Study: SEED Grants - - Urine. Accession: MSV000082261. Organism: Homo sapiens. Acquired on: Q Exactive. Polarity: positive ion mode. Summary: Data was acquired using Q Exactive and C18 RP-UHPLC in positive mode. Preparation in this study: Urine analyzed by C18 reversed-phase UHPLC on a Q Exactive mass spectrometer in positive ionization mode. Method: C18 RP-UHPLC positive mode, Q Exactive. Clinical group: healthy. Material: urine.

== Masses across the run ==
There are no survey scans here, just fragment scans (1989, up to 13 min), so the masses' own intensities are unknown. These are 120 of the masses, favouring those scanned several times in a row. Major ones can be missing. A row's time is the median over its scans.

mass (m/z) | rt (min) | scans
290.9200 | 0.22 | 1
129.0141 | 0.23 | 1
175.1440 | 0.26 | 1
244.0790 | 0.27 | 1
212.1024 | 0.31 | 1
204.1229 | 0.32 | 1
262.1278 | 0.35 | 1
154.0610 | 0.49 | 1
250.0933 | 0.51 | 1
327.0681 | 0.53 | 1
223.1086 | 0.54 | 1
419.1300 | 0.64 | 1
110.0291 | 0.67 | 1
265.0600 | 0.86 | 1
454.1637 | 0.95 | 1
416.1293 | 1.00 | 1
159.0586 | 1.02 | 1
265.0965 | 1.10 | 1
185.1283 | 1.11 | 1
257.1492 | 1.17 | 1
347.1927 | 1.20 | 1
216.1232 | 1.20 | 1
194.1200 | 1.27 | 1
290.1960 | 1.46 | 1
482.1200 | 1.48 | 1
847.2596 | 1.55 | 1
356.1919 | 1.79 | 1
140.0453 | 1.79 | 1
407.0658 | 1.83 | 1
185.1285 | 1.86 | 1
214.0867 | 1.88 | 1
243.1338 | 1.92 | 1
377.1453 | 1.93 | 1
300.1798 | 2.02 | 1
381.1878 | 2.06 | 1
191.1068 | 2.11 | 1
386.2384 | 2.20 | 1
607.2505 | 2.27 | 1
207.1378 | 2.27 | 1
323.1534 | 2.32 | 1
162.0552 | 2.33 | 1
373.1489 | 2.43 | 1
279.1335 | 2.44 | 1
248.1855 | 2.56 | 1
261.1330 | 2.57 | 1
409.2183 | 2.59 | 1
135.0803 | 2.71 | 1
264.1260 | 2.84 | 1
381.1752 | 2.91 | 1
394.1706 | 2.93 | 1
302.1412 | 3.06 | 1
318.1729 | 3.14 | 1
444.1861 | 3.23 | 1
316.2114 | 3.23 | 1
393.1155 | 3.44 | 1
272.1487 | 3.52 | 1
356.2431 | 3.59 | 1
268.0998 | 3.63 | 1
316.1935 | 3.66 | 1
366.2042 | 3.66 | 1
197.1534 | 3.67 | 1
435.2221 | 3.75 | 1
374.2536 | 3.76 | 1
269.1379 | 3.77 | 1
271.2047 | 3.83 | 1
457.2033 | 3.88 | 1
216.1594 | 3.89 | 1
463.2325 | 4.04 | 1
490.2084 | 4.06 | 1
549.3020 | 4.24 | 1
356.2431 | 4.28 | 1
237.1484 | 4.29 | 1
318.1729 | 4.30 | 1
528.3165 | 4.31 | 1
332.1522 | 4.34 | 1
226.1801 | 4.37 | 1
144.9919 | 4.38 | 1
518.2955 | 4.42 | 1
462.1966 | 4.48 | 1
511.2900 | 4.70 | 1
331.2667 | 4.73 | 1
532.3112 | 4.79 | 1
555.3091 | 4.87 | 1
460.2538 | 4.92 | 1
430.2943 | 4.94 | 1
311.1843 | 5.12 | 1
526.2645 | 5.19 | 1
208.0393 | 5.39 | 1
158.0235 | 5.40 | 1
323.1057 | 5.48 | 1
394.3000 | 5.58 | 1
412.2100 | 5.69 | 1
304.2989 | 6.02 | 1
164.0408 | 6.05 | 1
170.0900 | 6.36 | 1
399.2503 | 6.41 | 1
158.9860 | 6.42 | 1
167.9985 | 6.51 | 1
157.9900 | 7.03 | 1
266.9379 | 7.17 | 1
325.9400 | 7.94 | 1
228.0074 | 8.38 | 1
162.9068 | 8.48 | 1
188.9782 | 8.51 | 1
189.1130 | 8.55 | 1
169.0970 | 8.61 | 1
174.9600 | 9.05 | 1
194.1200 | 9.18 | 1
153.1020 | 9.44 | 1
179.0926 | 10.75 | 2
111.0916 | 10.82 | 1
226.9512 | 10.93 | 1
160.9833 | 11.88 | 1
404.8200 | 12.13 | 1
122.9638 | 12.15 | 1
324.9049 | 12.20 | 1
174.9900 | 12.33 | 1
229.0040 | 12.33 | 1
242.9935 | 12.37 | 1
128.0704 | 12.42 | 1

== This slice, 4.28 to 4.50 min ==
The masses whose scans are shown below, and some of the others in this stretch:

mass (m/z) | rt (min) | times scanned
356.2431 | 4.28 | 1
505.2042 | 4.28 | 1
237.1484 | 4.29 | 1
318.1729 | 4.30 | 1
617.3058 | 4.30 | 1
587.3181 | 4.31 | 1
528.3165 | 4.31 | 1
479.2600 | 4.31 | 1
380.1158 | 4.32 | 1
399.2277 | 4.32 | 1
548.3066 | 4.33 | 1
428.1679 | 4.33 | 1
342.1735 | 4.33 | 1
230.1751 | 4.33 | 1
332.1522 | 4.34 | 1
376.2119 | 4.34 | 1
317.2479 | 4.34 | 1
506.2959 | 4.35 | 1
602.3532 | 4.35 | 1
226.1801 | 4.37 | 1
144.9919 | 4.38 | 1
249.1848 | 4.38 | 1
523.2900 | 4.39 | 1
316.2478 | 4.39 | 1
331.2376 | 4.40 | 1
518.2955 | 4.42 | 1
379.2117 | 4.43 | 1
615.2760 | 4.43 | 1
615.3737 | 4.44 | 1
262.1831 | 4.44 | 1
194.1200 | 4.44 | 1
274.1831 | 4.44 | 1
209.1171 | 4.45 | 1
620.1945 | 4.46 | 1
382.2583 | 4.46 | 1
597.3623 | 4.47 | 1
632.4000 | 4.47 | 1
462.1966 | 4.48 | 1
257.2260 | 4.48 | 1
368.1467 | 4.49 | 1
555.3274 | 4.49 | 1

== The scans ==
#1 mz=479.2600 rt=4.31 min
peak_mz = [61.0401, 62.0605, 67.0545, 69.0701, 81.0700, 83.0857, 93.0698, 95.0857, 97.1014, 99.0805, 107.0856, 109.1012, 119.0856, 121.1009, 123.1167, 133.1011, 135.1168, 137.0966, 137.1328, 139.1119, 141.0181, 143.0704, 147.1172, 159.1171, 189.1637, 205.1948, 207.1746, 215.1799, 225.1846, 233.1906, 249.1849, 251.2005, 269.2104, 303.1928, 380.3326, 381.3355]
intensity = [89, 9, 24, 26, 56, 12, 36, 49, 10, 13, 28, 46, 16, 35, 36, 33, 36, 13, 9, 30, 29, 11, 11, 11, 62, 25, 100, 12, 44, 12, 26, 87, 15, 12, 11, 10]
Fragments with one fitting formula: 123.1167 C9H15+, 109.1012 C8H13+, 95.0857 C7H11+, 93.0698 C7H9+, 81.0700 C6H9+. Candidate ion formulas, none certain: C21H39N2O10+, score 0.33; C22H43N2O5S2+, score 0.09. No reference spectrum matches.

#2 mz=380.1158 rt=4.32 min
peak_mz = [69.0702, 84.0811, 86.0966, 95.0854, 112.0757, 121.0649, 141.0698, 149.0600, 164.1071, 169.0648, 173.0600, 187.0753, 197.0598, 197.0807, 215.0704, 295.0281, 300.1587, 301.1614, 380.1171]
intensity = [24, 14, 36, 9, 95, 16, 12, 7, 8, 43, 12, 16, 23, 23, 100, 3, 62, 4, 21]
Precursor loses SO3 to 300.1587. Fragment formulas: 215.0704 C13H11O3+, 112.0757 C6H10NO+. Ion C18H22NO6S+, likely [M+H]+ of C18H21NO6S; structure open. (p = 0.71).
Possible structures for C18H21NO6S [M+H]+ (probability): O=C(C=CC=CC=Cc1ccc(OS(=O)(=O)O)c(O)c1)N1CCCCC1 (in silico): 5%; O=C(C=CC=CC=Cc1ccc(O)c(OS(=O)(=O)O)c1)N1CCCCC1 (in silico): 5%; none of these: 90%

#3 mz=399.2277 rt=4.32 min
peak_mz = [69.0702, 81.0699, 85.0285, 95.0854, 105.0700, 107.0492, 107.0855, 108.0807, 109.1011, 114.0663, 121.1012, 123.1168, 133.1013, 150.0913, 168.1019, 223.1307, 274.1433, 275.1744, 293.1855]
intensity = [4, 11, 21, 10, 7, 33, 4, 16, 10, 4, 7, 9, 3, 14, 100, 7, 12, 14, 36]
Assigned product ions: 293.1855 C16H25N2O3+, 168.1019 C9H14NO2+. Ion C23H31N2O4+, likely [M+H]+ of C23H30N2O4; structure open. (p = 0.79)

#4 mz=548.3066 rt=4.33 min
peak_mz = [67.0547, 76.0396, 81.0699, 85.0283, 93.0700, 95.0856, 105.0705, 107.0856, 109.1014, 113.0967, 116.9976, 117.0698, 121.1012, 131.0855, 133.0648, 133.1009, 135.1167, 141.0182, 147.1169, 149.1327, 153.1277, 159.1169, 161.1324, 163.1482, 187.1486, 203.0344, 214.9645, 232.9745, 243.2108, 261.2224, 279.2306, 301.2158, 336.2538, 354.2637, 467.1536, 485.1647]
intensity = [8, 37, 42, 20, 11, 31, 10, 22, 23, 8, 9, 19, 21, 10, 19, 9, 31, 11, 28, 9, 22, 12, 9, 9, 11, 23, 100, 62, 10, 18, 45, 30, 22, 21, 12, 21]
Best ion formula, uncertain: C26H46NO11+. A better scan would help confirm this. (p = 0.87)

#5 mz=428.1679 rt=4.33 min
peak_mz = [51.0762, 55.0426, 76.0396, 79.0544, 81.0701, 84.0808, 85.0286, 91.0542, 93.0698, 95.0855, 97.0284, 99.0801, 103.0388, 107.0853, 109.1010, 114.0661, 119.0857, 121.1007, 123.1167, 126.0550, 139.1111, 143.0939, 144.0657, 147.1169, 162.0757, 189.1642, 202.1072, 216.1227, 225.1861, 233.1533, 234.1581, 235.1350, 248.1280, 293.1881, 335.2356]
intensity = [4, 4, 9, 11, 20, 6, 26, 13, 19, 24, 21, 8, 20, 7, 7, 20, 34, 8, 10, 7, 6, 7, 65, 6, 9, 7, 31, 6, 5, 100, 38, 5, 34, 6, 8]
Fragments with one fitting formula: 144.0657 C6H10NO3+, 119.0857 C9H11+, 97.0284 C5H5O2+, 95.0855 C7H11+, 85.0286 C4H5O2+. Candidate ion formulas, none certain: C21H27NNaO7+, score 0.11. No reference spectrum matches.

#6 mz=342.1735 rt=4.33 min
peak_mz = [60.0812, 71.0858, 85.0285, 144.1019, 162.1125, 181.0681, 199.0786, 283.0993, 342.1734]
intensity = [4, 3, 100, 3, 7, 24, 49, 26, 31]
Precursor loses C3H9N to 283.0993. Candidate ion formulas, none certain: C17H28NO4S+, score 0.76. If right, neutral C17H27NO4S, [M+H]+. Under C17H28NO4S+: fragments: 283.0993 C14H19O4S+, 199.0786 C10H15O2S+, 85.0285 C4H5O2+. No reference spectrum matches.

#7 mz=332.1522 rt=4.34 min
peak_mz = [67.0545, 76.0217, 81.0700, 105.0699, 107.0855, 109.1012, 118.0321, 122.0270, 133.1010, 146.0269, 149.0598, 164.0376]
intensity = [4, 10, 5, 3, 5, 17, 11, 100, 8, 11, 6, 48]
Fragment formulas: 164.0376 C5H10NO3S+, 122.0270 C3H8NO2S+, 118.0321 C4H8NOS+, 109.1012 C8H13+. Ion C15H26NO5S+, likely [M+H]+ of C15H25NO5S; structure open. (p = 0.90) Class: Carboxylic acids and derivatives.

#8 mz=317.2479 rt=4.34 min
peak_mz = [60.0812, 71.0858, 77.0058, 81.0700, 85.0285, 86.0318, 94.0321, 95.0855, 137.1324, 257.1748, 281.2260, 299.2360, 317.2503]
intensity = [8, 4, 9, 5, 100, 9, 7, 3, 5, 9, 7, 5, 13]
Best ion formula, uncertain: C21H33O2+. A better scan would help confirm this. (p = 0.81).
Possible structures for C21H32O2 [M+H]+ (probability): CC(=O)C1=CCC2C3CCC4CC(O)CCC4(C)C3CCC12C: 14%; none of these: 86%

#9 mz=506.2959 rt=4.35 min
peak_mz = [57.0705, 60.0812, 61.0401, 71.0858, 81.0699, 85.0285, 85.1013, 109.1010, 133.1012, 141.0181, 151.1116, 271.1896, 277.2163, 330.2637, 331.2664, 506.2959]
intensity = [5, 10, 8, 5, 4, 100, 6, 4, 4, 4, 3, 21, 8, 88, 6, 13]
Precursor loses C6H8O6 to 330.2637. Best ion formula, uncertain: C24H44NO10+. A better scan would help confirm this. (p = 0.76)

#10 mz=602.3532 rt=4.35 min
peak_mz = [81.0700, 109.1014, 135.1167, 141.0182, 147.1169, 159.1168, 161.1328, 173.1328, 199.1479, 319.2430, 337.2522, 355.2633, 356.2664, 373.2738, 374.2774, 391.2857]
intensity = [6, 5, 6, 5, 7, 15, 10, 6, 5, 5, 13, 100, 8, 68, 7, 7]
Peaks explained: 373.2738 C24H37O3+, 159.1168 C12H15+. The ion is C30H52NO11+. Much of the strong signal is not assigned to this ion.

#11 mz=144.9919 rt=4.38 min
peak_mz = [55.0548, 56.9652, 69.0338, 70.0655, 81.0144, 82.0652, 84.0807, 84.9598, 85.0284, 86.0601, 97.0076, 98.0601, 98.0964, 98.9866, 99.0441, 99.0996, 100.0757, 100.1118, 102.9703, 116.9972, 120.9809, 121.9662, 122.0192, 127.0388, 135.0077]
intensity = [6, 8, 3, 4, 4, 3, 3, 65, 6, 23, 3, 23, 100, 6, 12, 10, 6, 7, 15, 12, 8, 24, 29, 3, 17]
Precursor loses CO to 116.9972. Formula: undetermined. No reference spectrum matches.

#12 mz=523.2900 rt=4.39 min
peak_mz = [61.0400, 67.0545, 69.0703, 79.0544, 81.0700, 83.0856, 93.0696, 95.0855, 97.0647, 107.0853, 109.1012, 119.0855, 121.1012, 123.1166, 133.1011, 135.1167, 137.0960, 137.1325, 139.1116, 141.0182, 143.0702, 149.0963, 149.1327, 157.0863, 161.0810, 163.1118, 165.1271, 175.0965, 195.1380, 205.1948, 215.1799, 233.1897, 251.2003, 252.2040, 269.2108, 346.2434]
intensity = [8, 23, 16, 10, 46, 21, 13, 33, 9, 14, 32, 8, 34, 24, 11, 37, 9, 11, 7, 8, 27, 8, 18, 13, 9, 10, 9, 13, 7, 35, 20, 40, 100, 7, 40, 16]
Best ion formula, uncertain: C28H43O9+. This ion alone may not settle the call. (p = 0.64)

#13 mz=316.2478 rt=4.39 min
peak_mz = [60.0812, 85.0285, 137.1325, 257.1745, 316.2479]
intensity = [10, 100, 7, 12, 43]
Assigned product ions: 257.1745 C14H25O4+, 85.0285 C4H5O2+, 60.0812 C3H10N+. Lipid CAR 10:0 (C17H33NO4, [M+H]+), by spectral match. Compound class: acylcarnitine.

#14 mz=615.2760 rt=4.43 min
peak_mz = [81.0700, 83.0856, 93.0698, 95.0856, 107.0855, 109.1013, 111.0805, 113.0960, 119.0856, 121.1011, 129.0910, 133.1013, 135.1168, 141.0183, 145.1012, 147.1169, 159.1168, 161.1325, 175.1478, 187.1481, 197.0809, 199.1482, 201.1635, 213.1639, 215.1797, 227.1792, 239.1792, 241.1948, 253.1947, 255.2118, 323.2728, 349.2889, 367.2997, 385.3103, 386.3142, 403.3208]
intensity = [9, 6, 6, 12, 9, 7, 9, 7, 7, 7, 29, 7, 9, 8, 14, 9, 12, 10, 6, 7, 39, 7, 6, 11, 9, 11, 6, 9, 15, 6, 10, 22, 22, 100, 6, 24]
Fragments with one fitting formula: 161.1325 C12H17+, 159.1168 C12H15+, 145.1012 C11H13+, 129.0910 C7H13O2+, 95.0856 C7H11+. Candidate ion formulas, none certain: C28H43N2O13+, score 0.44. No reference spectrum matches.

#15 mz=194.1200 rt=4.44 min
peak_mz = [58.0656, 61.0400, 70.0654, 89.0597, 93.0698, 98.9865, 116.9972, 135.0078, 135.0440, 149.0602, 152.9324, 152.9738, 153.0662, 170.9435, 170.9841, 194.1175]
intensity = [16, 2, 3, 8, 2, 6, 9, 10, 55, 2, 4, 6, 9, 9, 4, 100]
Fragment formulas: 135.0440 C8H7O2+, 70.0654 C4H8N+, 58.0656 C3H8N+. Ion C11H16NO2+, likely [M+H]+ of C11H15NO2; structure open. (p = 0.84)

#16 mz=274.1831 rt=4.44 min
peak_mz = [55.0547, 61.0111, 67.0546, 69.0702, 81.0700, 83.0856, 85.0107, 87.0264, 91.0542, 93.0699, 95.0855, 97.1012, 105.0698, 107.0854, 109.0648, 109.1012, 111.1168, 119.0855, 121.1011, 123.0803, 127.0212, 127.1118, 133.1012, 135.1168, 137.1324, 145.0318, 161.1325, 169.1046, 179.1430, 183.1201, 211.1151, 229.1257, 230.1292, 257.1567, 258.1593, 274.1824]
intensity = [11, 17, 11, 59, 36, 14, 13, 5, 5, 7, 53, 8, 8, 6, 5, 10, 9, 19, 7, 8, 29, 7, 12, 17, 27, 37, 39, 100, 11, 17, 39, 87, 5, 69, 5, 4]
Fragment formulas: 257.1567 C14H25O2S+, 229.1257 C12H21O2S+, 169.1046 C10H17S+, 161.1325 C12H17+, 95.0855 C7H11+, 69.0702 C5H9+. The ion is C14H28NO2S+. (p = 0.93)

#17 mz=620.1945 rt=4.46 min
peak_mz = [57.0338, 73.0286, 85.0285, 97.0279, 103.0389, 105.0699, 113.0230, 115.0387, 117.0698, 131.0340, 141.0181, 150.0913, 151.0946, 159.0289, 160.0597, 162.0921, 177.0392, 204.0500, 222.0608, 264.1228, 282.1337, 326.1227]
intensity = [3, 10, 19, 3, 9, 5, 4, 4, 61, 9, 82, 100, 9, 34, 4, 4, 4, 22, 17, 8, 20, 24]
Fragments with one fitting formula: 159.0289 C6H7O5+, 150.0913 C9H12NO+, 117.0698 C9H9+, 85.0285 C4H5O2+, 73.0286 C3H5O2+. Formula: undetermined. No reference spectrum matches.

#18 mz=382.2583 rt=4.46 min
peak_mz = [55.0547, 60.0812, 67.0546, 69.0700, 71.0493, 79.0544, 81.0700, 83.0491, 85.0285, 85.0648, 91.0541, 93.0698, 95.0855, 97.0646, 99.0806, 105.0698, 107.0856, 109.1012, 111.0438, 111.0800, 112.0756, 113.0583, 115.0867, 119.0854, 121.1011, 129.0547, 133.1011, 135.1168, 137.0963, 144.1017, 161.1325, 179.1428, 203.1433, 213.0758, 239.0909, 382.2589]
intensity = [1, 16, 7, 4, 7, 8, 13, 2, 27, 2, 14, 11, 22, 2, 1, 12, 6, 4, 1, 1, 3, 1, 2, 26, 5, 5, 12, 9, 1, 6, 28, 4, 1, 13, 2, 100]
Assigned ions: 161.1325 C12H17+, 85.0285 C4H5O2+. [M+H]+ of CAR 14:3;O, C21H35NO5 (rule-based lipid annotation).

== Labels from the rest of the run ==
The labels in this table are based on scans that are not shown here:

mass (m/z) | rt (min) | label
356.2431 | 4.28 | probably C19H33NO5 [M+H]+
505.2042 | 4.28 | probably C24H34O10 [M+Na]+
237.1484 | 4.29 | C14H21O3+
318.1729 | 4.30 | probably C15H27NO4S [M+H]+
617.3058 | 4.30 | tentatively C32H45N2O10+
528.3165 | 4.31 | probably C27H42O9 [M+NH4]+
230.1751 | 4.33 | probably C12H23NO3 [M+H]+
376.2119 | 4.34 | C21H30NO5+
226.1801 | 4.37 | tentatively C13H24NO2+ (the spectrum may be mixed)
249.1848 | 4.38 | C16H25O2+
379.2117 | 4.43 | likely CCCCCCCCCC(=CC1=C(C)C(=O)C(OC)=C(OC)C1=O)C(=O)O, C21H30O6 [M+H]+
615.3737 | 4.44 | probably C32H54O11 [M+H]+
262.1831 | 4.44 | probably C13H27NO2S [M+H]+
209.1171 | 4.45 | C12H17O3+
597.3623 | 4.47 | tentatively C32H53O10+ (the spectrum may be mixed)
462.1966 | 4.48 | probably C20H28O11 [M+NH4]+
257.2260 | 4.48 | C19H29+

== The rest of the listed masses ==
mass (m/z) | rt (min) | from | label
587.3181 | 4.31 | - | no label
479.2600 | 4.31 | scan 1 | no label
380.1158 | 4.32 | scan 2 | probably C18H21NO6S [M+H]+
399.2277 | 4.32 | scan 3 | probably C23H30N2O4 [M+H]+
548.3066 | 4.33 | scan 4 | tentatively C26H46NO11+
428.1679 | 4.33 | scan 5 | no label
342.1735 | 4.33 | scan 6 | no label
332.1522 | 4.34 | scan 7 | probably C15H25NO5S [M+H]+
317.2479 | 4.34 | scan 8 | tentatively C21H33O2+
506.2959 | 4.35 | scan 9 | tentatively C24H44NO10+
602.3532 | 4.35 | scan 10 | probably C30H52NO11+ (the spectrum may be mixed)
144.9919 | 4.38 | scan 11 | no label
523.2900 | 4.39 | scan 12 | tentatively C28H43O9+
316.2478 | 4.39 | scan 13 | putatively CAR 10:0, C17H33NO4 [M+H]+
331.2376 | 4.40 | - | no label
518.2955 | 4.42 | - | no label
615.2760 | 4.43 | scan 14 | no label
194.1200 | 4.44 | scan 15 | probably C11H15NO2 [M+H]+
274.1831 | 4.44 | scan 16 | C14H28NO2S+
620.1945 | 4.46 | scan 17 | no label
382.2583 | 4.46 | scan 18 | CAR 14:3;O, C21H35NO5 [M+H]+
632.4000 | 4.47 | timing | probably [M+NH4]+ of the molecule that gives 615.3737 (C32H54O11)
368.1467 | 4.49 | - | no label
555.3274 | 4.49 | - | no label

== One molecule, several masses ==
- At 4.44 min, 2 masses probably come from one molecule, C32H54O11: 615.3737 [M+H]+ and 632.4000 [M+NH4]+.